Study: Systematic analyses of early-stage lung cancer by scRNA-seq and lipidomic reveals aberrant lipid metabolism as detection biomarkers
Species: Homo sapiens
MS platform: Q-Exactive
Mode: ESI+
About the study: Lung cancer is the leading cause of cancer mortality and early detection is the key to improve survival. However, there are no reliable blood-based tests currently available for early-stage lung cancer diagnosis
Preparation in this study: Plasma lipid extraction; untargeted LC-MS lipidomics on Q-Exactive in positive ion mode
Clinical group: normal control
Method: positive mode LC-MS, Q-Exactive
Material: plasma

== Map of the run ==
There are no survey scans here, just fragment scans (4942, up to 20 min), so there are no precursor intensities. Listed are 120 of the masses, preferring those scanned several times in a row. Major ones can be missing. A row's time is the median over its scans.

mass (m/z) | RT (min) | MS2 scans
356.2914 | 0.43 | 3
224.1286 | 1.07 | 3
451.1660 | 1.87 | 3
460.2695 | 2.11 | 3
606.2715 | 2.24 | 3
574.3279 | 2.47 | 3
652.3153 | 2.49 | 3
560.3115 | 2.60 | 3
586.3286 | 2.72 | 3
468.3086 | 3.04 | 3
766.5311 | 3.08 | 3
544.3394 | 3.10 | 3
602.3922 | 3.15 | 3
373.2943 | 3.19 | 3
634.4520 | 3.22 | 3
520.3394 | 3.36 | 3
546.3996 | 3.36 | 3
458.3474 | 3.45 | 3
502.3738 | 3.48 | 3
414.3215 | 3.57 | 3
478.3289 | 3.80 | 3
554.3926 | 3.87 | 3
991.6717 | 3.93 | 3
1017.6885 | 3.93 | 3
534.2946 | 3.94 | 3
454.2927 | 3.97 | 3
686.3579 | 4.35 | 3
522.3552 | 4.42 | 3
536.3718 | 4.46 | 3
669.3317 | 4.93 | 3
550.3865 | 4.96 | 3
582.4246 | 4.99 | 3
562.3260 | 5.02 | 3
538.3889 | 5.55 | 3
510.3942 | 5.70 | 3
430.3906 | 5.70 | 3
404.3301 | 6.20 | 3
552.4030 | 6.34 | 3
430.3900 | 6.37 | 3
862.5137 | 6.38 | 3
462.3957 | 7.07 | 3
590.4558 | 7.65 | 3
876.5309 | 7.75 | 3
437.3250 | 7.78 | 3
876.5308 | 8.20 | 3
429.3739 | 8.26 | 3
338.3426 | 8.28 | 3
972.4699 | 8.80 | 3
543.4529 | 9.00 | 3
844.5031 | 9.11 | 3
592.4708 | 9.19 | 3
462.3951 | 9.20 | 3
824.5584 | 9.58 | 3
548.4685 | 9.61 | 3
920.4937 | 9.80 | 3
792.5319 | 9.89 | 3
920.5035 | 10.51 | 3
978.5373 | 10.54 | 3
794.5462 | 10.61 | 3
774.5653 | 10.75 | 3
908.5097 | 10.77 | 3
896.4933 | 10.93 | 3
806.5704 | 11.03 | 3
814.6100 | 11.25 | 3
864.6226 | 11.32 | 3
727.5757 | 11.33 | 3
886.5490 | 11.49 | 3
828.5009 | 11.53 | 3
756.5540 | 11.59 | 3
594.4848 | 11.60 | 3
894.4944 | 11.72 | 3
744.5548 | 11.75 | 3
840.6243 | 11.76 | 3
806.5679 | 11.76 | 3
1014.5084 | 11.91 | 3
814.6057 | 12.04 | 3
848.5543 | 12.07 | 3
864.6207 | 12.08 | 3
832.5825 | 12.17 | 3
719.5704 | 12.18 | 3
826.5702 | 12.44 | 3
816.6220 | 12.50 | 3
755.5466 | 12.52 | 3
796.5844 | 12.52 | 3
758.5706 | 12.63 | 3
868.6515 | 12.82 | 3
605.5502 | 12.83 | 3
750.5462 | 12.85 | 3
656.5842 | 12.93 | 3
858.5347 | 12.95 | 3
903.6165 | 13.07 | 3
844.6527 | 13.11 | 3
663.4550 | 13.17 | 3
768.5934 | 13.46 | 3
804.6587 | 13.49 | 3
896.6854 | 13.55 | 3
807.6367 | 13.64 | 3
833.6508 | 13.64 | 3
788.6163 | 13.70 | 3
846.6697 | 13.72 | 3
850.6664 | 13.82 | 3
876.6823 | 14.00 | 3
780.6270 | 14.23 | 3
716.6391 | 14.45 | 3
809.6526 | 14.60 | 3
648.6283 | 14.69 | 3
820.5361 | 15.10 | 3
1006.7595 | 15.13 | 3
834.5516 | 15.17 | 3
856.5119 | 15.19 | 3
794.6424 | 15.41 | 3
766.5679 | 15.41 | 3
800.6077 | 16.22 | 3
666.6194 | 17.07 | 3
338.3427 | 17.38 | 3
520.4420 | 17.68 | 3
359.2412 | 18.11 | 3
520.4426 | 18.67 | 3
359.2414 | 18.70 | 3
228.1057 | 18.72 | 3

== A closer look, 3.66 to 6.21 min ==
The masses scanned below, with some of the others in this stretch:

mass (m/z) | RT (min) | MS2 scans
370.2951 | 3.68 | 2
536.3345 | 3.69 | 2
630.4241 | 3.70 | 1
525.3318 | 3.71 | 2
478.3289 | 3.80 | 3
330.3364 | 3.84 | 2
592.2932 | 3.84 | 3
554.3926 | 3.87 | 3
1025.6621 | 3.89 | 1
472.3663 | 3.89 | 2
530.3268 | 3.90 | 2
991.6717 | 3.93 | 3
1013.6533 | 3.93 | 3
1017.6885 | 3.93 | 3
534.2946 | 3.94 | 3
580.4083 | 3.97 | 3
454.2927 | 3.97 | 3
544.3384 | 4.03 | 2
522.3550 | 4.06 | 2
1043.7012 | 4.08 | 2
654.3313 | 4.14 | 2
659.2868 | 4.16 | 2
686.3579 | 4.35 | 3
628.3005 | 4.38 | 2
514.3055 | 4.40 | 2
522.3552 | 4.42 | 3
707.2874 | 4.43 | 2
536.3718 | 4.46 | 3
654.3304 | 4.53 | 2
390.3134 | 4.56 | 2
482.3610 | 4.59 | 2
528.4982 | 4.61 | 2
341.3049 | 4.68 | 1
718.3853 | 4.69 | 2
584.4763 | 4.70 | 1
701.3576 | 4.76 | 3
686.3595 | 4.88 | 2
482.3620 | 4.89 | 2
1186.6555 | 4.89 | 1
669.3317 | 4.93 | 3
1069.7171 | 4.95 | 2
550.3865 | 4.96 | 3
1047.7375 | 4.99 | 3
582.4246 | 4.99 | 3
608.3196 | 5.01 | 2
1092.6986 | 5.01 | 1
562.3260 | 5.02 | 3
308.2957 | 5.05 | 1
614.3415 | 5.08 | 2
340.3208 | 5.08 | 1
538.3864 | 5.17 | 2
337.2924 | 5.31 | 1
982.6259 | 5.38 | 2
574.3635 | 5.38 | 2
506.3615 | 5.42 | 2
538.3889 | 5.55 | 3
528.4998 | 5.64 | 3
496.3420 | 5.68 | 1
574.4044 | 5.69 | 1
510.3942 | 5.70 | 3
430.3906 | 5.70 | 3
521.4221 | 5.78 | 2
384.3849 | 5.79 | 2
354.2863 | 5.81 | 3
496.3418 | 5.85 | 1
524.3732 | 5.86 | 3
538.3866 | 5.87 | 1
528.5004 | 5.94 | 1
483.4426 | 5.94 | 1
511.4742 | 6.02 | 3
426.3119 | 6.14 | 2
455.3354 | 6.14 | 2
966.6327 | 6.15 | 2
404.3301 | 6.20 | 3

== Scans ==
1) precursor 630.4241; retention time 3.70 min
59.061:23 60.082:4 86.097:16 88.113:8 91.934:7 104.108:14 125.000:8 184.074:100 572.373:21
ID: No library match. Formula: undetermined. Low-mass fragments fit 104.108 C5H14NO+, 88.113 C5H14N+, 86.097 C5H12N+, 59.061 C2H7N2+.

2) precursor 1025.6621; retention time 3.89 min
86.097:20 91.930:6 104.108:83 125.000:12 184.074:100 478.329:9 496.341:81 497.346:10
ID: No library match. Formula: undetermined. Low-mass fragments fit 104.108 C5H14NO+, 86.097 C5H12N+.

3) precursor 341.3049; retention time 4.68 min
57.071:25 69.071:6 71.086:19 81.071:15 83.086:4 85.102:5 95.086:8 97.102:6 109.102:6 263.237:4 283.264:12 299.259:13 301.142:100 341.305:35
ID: The ion is C21H41O3+.

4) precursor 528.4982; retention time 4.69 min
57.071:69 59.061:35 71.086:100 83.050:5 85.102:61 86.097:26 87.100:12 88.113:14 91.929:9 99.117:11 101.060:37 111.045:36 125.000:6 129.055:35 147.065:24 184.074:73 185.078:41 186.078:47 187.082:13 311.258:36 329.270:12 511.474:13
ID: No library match. Formula: undetermined. Losses from the precursor: NH3 to 511.474. Low-mass fragments fit 99.117 C7H15+, 88.113 C5H14N+, 86.097 C5H12N+, 85.102 C6H13+, 71.086 C5H11+, 59.061 C2H7N2+, 57.071 C4H9+.

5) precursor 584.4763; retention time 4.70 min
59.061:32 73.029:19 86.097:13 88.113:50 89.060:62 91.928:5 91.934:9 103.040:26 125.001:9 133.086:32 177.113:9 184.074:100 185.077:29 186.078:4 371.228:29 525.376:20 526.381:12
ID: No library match. Formula: undetermined. Low-mass fragments fit 103.040 C4H7O3+, 89.060 C4H9O2+, 88.113 C5H14N+, 86.097 C5H12N+, 73.029 C3H5O2+, 59.061 C2H7N2+.

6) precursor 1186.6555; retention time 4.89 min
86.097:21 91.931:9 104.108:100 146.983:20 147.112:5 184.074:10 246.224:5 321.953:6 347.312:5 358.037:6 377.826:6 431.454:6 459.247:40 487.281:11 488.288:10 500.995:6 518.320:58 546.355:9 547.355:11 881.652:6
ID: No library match. Formula: undetermined. Low-mass fragments fit 104.108 C5H14NO+, 86.097 C5H12N+.

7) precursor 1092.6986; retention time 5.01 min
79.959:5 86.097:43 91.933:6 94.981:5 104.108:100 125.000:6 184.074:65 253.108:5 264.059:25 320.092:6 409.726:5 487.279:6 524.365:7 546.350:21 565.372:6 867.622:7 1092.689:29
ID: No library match. Formula: undetermined. Low-mass fragments fit 104.108 C5H14NO+, 86.097 C5H12N+.

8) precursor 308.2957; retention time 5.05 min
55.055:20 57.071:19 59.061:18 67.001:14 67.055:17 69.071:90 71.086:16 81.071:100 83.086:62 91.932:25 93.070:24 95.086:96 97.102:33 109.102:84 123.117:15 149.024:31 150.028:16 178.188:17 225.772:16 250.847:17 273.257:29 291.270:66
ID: The ion is C20H38NO+.
Peak assignments: 291.270: C20H35O+ (loss of NH3); 123.117: C9H15+ (loss of C11H23NO); 109.102: C8H13+ (loss of C12H25NO); 97.102: C7H13+; 95.086: C7H11+; 93.070: C7H9+; 83.086: C6H11+; 81.071: C6H9+; 71.086: C5H11+; 69.071: C5H9+; 67.055: C5H7+; 57.071: C4H9+; 55.055: C4H7+

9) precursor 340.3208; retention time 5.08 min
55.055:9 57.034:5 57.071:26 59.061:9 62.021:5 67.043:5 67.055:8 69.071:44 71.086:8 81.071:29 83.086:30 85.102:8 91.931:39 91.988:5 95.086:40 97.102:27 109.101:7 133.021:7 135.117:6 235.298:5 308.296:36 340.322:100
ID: The ion is C21H42NO2+.
Peak assignments: 340.322: C21H42NO2+ (precursor); 308.296: C20H38NO+ (loss of CH4O); 135.117: C10H15+; 109.101: C8H13+; 97.102: C7H13+; 95.086: C7H11+; 85.102: C6H13+; 83.086: C6H11+; 81.071: C6H9+; 71.086: C5H11+; 69.071: C5H9+; 67.055: C5H7+; 57.071: C4H9+; 57.034: C3H5O+; 55.055: C4H7+

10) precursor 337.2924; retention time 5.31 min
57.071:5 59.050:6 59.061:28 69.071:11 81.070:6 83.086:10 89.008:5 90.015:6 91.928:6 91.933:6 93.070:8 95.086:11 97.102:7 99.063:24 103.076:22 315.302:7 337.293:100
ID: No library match. Formula: undetermined. Low-mass fragments fit 97.102 C7H13+, 95.086 C7H11+, 93.070 C7H9+, 83.086 C6H11+, 81.070 C6H9+, 69.071 C5H9+, 59.061 C2H7N2+, 59.050 C3H7O+, 57.071 C4H9+.

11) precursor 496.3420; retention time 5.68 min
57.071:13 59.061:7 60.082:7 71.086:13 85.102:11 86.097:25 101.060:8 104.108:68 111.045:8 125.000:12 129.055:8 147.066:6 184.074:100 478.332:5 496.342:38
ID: lysophosphatidylcholine; LPC 16:0; C24H50NO7P; [M+H]+.
Peak assignments: 496.342: C24H51NO7P+ (precursor); 478.332: C24H49NO6P+ (loss of H2O); 147.066: C6H11O4+; 129.055: C6H9O3+; 125.000: C2H6O4P+; 111.045: C6H7O2+; 104.108: C5H14NO+; 101.060: C5H9O2+; 86.097: C5H12N+; 85.102: C6H13+; 71.086: C5H11+; 60.082: C3H10N+; 57.071: C4H9+

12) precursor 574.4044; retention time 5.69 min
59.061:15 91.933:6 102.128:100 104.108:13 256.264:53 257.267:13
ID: C31H50F2N7O+ fits the precursor's mass; [M+H]+ of C31H49F2N7O. Structure not assigned.
Peak assignments: 256.264: C16H34NO+; 104.108: C5H14NO+; 102.128: C6H16N+; 59.061: C2H7N2+

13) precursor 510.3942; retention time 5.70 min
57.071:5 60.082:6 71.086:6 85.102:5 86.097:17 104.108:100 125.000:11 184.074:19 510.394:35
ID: C26H56NO6P, seen as [M+H]+: LPC O-18:0. Branching and the place of the chain on the backbone are not determined.
Peak assignments: 510.394: C26H57NO6P+ (precursor); 125.000: C2H6O4P+; 104.108: C5H14NO+; 86.097: C5H12N+; 85.102: C6H13+; 71.086: C5H11+; 60.082: C3H10N+; 57.071: C4H9+

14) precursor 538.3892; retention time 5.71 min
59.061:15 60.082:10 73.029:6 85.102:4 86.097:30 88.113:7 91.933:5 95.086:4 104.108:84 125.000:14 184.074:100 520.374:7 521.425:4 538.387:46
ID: [M+H]+ of LPC 19:0, C27H56NO7P (rule-based lipid annotation). Branching and the place of the chain on the backbone are not determined.
Peak assignments: 538.387: C27H57NO7P+ (precursor); 125.000: C2H6O4P+; 104.108: C5H14NO+; 95.086: C7H11+; 88.113: C5H14N+; 86.097: C5H12N+; 85.102: C6H13+; 73.029: C3H5O2+; 60.082: C3H10N+

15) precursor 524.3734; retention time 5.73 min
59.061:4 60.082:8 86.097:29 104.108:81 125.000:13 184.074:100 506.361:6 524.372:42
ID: LPC 18:0, C26H54NO7P, [M+H]+; lysophosphatidylcholine by its class-specific fragments.
Peak assignments: 524.372: C26H55NO7P+ (precursor); 506.361: C26H53NO6P+ (loss of H2O); 125.000: C2H6O4P+; 104.108: C5H14NO+; 86.097: C5H12N+; 60.082: C3H10N+

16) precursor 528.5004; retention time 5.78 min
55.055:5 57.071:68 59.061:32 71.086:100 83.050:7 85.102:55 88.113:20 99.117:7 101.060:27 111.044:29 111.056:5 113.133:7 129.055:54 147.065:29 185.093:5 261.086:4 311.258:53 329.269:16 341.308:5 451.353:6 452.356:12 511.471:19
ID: The ion is C32H66NO4+. Class: Fatty Acyls.
Peak assignments: 511.471: C32H63O4+ (loss of NH3); 341.308: C21H41O3+ (loss of C11H25NO); 329.269: C19H37O4+ (loss of C13H29N); 147.065: C6H11O4+; 129.055: C6H9O3+; 113.133: C8H17+; 111.044: C6H7O2+; 101.060: C5H9O2+; 99.117: C7H15+; 85.102: C6H13+; 83.050: C5H7O+; 71.086: C5H11+; 57.071: C4H9+; 55.055: C4H7+

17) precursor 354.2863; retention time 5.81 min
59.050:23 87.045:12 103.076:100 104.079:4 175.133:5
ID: Ion C17H40NO6+, likely [M+NH4]+ of C17H36O6; structure open.
Possible structures for C17H36O6 [M+NH4]+ (probability): CCCCOCCOCCOCOCCOCCOCCCC: 42%; not listed: 58%
Peak assignments: 175.133: C9H19O3+; 103.076: C5H11O2+; 87.045: C4H7O2+; 59.050: C3H7O+

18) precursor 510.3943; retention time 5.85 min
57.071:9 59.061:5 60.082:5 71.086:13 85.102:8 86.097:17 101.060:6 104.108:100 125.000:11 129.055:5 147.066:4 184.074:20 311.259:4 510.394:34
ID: LPC O-18:0, C26H56NO6P, [M+H]+ (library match).
Peak assignments: 510.394: C26H57NO6P+ (precursor); 125.000: C2H6O4P+; 104.108: C5H14NO+; 86.097: C5H12N+; 85.102: C6H13+; 71.086: C5H11+; 60.082: C3H10N+; 57.071: C4H9+

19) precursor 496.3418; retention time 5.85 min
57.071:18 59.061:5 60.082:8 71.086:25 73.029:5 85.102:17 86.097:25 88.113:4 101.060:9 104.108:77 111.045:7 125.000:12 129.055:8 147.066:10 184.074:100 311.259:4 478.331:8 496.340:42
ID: Lipid: LPC 16:0 (C24H50NO7P, [M+H]+). The spectrum gives chain length, not branching or attachment site.
Peak assignments: 496.340: C24H51NO7P+ (precursor); 478.331: C24H49NO6P+ (loss of H2O); 311.259: C19H35O3+; 147.066: C6H11O4+; 129.055: C6H9O3+; 125.000: C2H6O4P+; 111.045: C6H7O2+; 104.108: C5H14NO+; 101.060: C5H9O2+; 88.113: C5H14N+; 86.097: C5H12N+; 85.102: C6H13+; 73.029: C3H5O2+; 71.086: C5H11+; 60.082: C3H10N+; 57.071: C4H9+

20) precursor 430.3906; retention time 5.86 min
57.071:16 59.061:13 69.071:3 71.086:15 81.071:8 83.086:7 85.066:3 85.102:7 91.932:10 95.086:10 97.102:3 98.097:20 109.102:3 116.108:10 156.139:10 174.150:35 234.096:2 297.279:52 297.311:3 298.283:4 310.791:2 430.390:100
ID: Ion C25H52NO4+, likely [M+H]+ of C25H51NO4; structure open. Class: Fatty Acyls.
Possible structures for C25H51NO4 [M+H]+ (probability): CCCCCCCCCCCCCCCC(=O)OC(C)CN(CC(C)O)CC(C)O (in silico): 19%; not listed: 81%
Peak assignments: 430.390: C25H52NO4+ (precursor); 297.279: C19H37O2+ (loss of C6H15NO2); 174.150: C9H20NO2+; 156.139: C9H18NO+; 116.108: C6H14NO+; 109.102: C8H13+; 98.097: C6H12N+; 97.102: C7H13+; 95.086: C7H11+; 85.102: C6H13+; 85.066: C5H9O+; 83.086: C6H11+; 81.071: C6H9+; 71.086: C5H11+; 69.071: C5H9+; 57.071: C4H9+

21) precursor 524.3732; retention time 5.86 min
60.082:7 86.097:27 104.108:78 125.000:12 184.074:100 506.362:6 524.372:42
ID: Level 3: LPC 18:0 | C26H54NO7P | [M+H]+. Branching and the place of the chain on the backbone are not determined.
Peak assignments: 524.372: C26H55NO7P+ (precursor); 506.362: C26H53NO6P+ (loss of H2O); 125.000: C2H6O4P+; 104.108: C5H14NO+; 86.097: C5H12N+; 60.082: C3H10N+

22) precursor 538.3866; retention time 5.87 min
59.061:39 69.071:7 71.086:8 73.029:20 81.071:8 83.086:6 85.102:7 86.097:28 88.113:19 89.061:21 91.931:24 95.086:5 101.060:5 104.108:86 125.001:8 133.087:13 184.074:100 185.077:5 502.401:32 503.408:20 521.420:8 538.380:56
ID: [M+H]+ of LPC 19:0, C27H56NO7P (rule-based lipid annotation).
Peak assignments: 125.001: C2H6O4P+; 104.108: C5H14NO+; 101.060: C5H9O2+; 95.086: C7H11+; 88.113: C5H14N+; 86.097: C5H12N+; 85.102: C6H13+; 83.086: C6H11+; 81.071: C6H9+; 73.029: C3H5O2+; 71.086: C5H11+; 69.071: C5H9+

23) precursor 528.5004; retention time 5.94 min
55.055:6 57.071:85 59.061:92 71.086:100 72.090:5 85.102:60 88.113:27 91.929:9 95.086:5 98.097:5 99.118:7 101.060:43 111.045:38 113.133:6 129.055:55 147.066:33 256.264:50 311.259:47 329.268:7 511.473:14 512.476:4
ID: The ion is C32H66NO4+.
Peak assignments: 511.473: C32H63O4+ (loss of NH3); 329.268: C19H37O4+ (loss of C13H29N); 256.264: C16H34NO+; 147.066: C6H11O4+; 129.055: C6H9O3+; 113.133: C8H17+; 111.045: C6H7O2+; 101.060: C5H9O2+; 99.118: C7H15+; 95.086: C7H11+; 85.102: C6H13+; 71.086: C5H11+; 57.071: C4H9+; 55.055: C4H7+

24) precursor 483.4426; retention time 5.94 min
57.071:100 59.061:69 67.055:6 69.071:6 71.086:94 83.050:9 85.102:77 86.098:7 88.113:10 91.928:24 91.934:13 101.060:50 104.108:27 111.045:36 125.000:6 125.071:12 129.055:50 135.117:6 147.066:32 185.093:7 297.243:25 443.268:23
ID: Ion C30H59O4+, likely [M+H]+ of C30H58O4; structure open. Class: Fatty Acyls.
Possible structures for C30H58O4 [M+H]+ (probability): bis(10-methylundecyl) hexanedioate, CC(C)CCCCCCCCCOC(=O)CCCCC(=O)OCCCCCCCCCC(C)C: 24%; didodecyl hexanedioate, CCCCCCCCCCCCOC(=O)CCCCC(=O)OCCCCCCCCCCCC: 9%; bis(2-ethyldecyl) hexanedioate, CCCCCCCCC(CC)COC(=O)CCCCC(=O)OCC(CC)CCCCCCCC: 5%; bis(2-butyloctyl) hexanedioate, CCCCCCC(CCCC)COC(=O)CCCCC(=O)OCC(CCCC)CCCCCC: 4%; not listed: 58%
Peak assignments: 297.243: C18H33O3+ (loss of C12H26O); 147.066: C6H11O4+; 135.117: C10H15+; 129.055: C6H9O3+; 111.045: C6H7O2+; 101.060: C5H9O2+; 85.102: C6H13+; 83.050: C5H7O+; 71.086: C5H11+; 69.071: C5H9+; 67.055: C5H7+; 57.071: C4H9+

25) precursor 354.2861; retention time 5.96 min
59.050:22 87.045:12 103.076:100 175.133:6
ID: Ion C17H40NO6+, likely [M+NH4]+ of C17H36O6; structure open. Class: Organooxygen compounds.
Possible structures for C17H36O6 [M+NH4]+ (probability): CCCCOCCOCCOCOCCOCCOCCCC: 42%; not listed: 58%
Peak assignments: 175.133: C9H19O3+; 103.076: C5H11O2+; 87.045: C4H7O2+; 59.050: C3H7O+

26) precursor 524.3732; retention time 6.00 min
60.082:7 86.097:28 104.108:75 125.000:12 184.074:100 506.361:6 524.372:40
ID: [M+H]+ of LPC 18:0, C26H54NO7P (rule-based lipid annotation). The spectrum gives chain length, not branching or attachment site.
Peak assignments: 524.372: C26H55NO7P+ (precursor); 506.361: C26H53NO6P+ (loss of H2O); 125.000: C2H6O4P+; 104.108: C5H14NO+; 86.097: C5H12N+; 60.082: C3H10N+

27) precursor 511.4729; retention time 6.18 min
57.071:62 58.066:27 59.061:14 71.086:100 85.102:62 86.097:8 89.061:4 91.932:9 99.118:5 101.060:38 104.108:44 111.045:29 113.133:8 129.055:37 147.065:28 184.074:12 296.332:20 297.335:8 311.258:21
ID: The ion is C32H63O4+.
Peak assignments: 311.258: C19H35O3+; 147.065: C6H11O4+; 129.055: C6H9O3+; 113.133: C8H17+; 111.045: C6H7O2+; 101.060: C5H9O2+; 99.118: C7H15+; 85.102: C6H13+; 71.086: C5H11+; 57.071: C4H9+

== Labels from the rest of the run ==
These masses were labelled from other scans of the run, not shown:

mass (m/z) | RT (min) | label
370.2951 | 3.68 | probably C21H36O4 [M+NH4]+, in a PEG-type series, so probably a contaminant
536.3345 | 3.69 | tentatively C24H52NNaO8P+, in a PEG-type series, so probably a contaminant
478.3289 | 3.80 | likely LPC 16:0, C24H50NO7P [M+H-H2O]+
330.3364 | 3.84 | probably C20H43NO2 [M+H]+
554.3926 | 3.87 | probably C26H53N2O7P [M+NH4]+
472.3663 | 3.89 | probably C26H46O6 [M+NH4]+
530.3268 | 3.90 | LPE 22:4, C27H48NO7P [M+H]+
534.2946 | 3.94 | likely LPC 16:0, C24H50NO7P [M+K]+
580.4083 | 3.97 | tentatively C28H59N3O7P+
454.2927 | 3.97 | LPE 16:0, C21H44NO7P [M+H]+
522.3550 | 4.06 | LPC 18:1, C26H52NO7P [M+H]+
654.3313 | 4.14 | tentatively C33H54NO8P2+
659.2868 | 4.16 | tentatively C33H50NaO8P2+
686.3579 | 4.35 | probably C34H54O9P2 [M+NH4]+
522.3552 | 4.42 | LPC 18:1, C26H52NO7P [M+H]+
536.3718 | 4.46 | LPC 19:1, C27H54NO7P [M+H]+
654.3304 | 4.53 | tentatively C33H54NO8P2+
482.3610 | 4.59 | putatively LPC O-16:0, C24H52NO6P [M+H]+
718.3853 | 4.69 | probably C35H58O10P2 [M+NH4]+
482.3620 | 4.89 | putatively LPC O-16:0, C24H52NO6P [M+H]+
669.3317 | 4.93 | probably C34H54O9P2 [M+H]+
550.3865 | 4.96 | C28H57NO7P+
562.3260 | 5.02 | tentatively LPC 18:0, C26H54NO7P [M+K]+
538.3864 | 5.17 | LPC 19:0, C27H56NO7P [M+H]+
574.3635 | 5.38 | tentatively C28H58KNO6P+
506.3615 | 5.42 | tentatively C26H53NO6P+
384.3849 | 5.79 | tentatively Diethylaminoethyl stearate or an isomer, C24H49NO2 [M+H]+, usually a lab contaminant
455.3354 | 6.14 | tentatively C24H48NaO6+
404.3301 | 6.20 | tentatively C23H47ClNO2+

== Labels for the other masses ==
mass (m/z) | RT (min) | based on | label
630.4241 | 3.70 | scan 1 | unknown
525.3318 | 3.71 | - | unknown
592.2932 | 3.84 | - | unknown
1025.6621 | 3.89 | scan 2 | unknown
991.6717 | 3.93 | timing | probably [2M+H]+ of the molecule that gives 534.2946 (likely LPC 16:0)
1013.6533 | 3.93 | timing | probably [2M+Na]+ of the molecule that gives 534.2946 (likely LPC 16:0)
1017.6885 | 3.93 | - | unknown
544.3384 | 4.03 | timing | probably [M+Na]+ of the molecule that gives 522.3550 (LPC 18:1)
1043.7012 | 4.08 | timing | probably [2M+H]+ of the molecule that gives 522.3550 (LPC 18:1)
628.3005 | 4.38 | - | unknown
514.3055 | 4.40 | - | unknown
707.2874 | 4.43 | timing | probably [M+K]+ of the molecule that gives 686.3579 (C34H54O9P2)
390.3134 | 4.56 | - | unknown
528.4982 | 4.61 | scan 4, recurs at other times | unknown (perhaps background, or a peak's tail)
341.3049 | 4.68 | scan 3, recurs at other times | probably C21H41O3+ (perhaps background, or a peak's tail)
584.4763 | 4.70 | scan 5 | unknown
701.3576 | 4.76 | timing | probably [M+H]+ of the molecule that gives 718.3853 (C35H58O10P2)
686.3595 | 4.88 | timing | probably [M+NH4]+ of the molecule that gives 669.3317 (C34H54O9P2)
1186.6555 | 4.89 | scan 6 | unknown
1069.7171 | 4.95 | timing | probably [2M+Na]+ of the molecule that gives 562.3260 (tentatively LPC 18:0)
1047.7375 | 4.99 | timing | probably [2M+H]+ of the molecule that gives 562.3260 (tentatively LPC 18:0)
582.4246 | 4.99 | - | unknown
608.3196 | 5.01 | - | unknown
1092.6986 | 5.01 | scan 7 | unknown
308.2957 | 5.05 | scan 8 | C20H38NO+
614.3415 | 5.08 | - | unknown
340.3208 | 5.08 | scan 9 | C21H42NO2+
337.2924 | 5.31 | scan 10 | unknown
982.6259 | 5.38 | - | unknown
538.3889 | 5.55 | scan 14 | LPC 19:0, C27H56NO7P [M+H]+
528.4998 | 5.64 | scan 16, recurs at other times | C32H66NO4+ (perhaps background, or a peak's tail)
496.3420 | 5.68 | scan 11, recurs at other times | LPC 16:0, C24H50NO7P [M+H]+ (perhaps background, or a peak's tail)
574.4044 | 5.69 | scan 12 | probably C31H49F2N7O [M+H]+
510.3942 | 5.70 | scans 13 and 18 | putatively LPC O-18:0, C26H56NO6P [M+H]+
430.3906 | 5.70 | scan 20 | probably C25H51NO4 [M+H]+
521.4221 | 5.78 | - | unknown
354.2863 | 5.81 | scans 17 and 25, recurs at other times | probably C17H36O6 [M+NH4]+ (perhaps background, or a peak's tail)
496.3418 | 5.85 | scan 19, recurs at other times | LPC 16:0, C24H50NO7P [M+H]+ (perhaps background, or a peak's tail)
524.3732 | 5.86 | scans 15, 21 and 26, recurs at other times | LPC 18:0, C26H54NO7P [M+H]+ (perhaps background, or a peak's tail)
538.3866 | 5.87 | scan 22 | LPC 19:0, C27H56NO7P [M+H]+
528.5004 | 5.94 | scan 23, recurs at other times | C32H66NO4+ (perhaps background, or a peak's tail)
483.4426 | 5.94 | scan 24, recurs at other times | probably C30H58O4 [M+H]+ (perhaps background, or a peak's tail)
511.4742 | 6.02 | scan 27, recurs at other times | C32H63O4+ (perhaps background, or a peak's tail)
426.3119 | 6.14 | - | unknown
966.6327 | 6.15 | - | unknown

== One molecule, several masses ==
- At 3.94 min, 3 masses probably come from one molecule, likely LPC 16:0 (C24H50NO7P): 534.2946 [M+K]+, 991.6717 [2M+H]+ and 1013.6533 [2M+Na]+.
- At 4.06 min, 3 masses probably come from one molecule, LPC 18:1 (C26H52NO7P): 522.3550 [M+H]+, 544.3384 [M+Na]+ and 1043.7012 [2M+H]+.
- At 4.35 min, 2 masses probably come from one molecule, C34H54O9P2: 686.3579 [M+NH4]+ and 707.2874 [M+K]+.
- At 4.69 min, 2 masses probably come from one molecule, C35H58O10P2: 718.3853 [M+NH4]+ and 701.3576 [M+H]+.
- At 4.93 min, 2 masses probably come from one molecule, C34H54O9P2: 669.3317 [M+H]+ and 686.3595 [M+NH4]+.
- At 5.02 min, 3 masses probably come from one molecule, tentatively LPC 18:0 (C26H54NO7P): 562.3260 [M+K]+, 1047.7375 [2M+H]+ and 1069.7171 [2M+Na]+.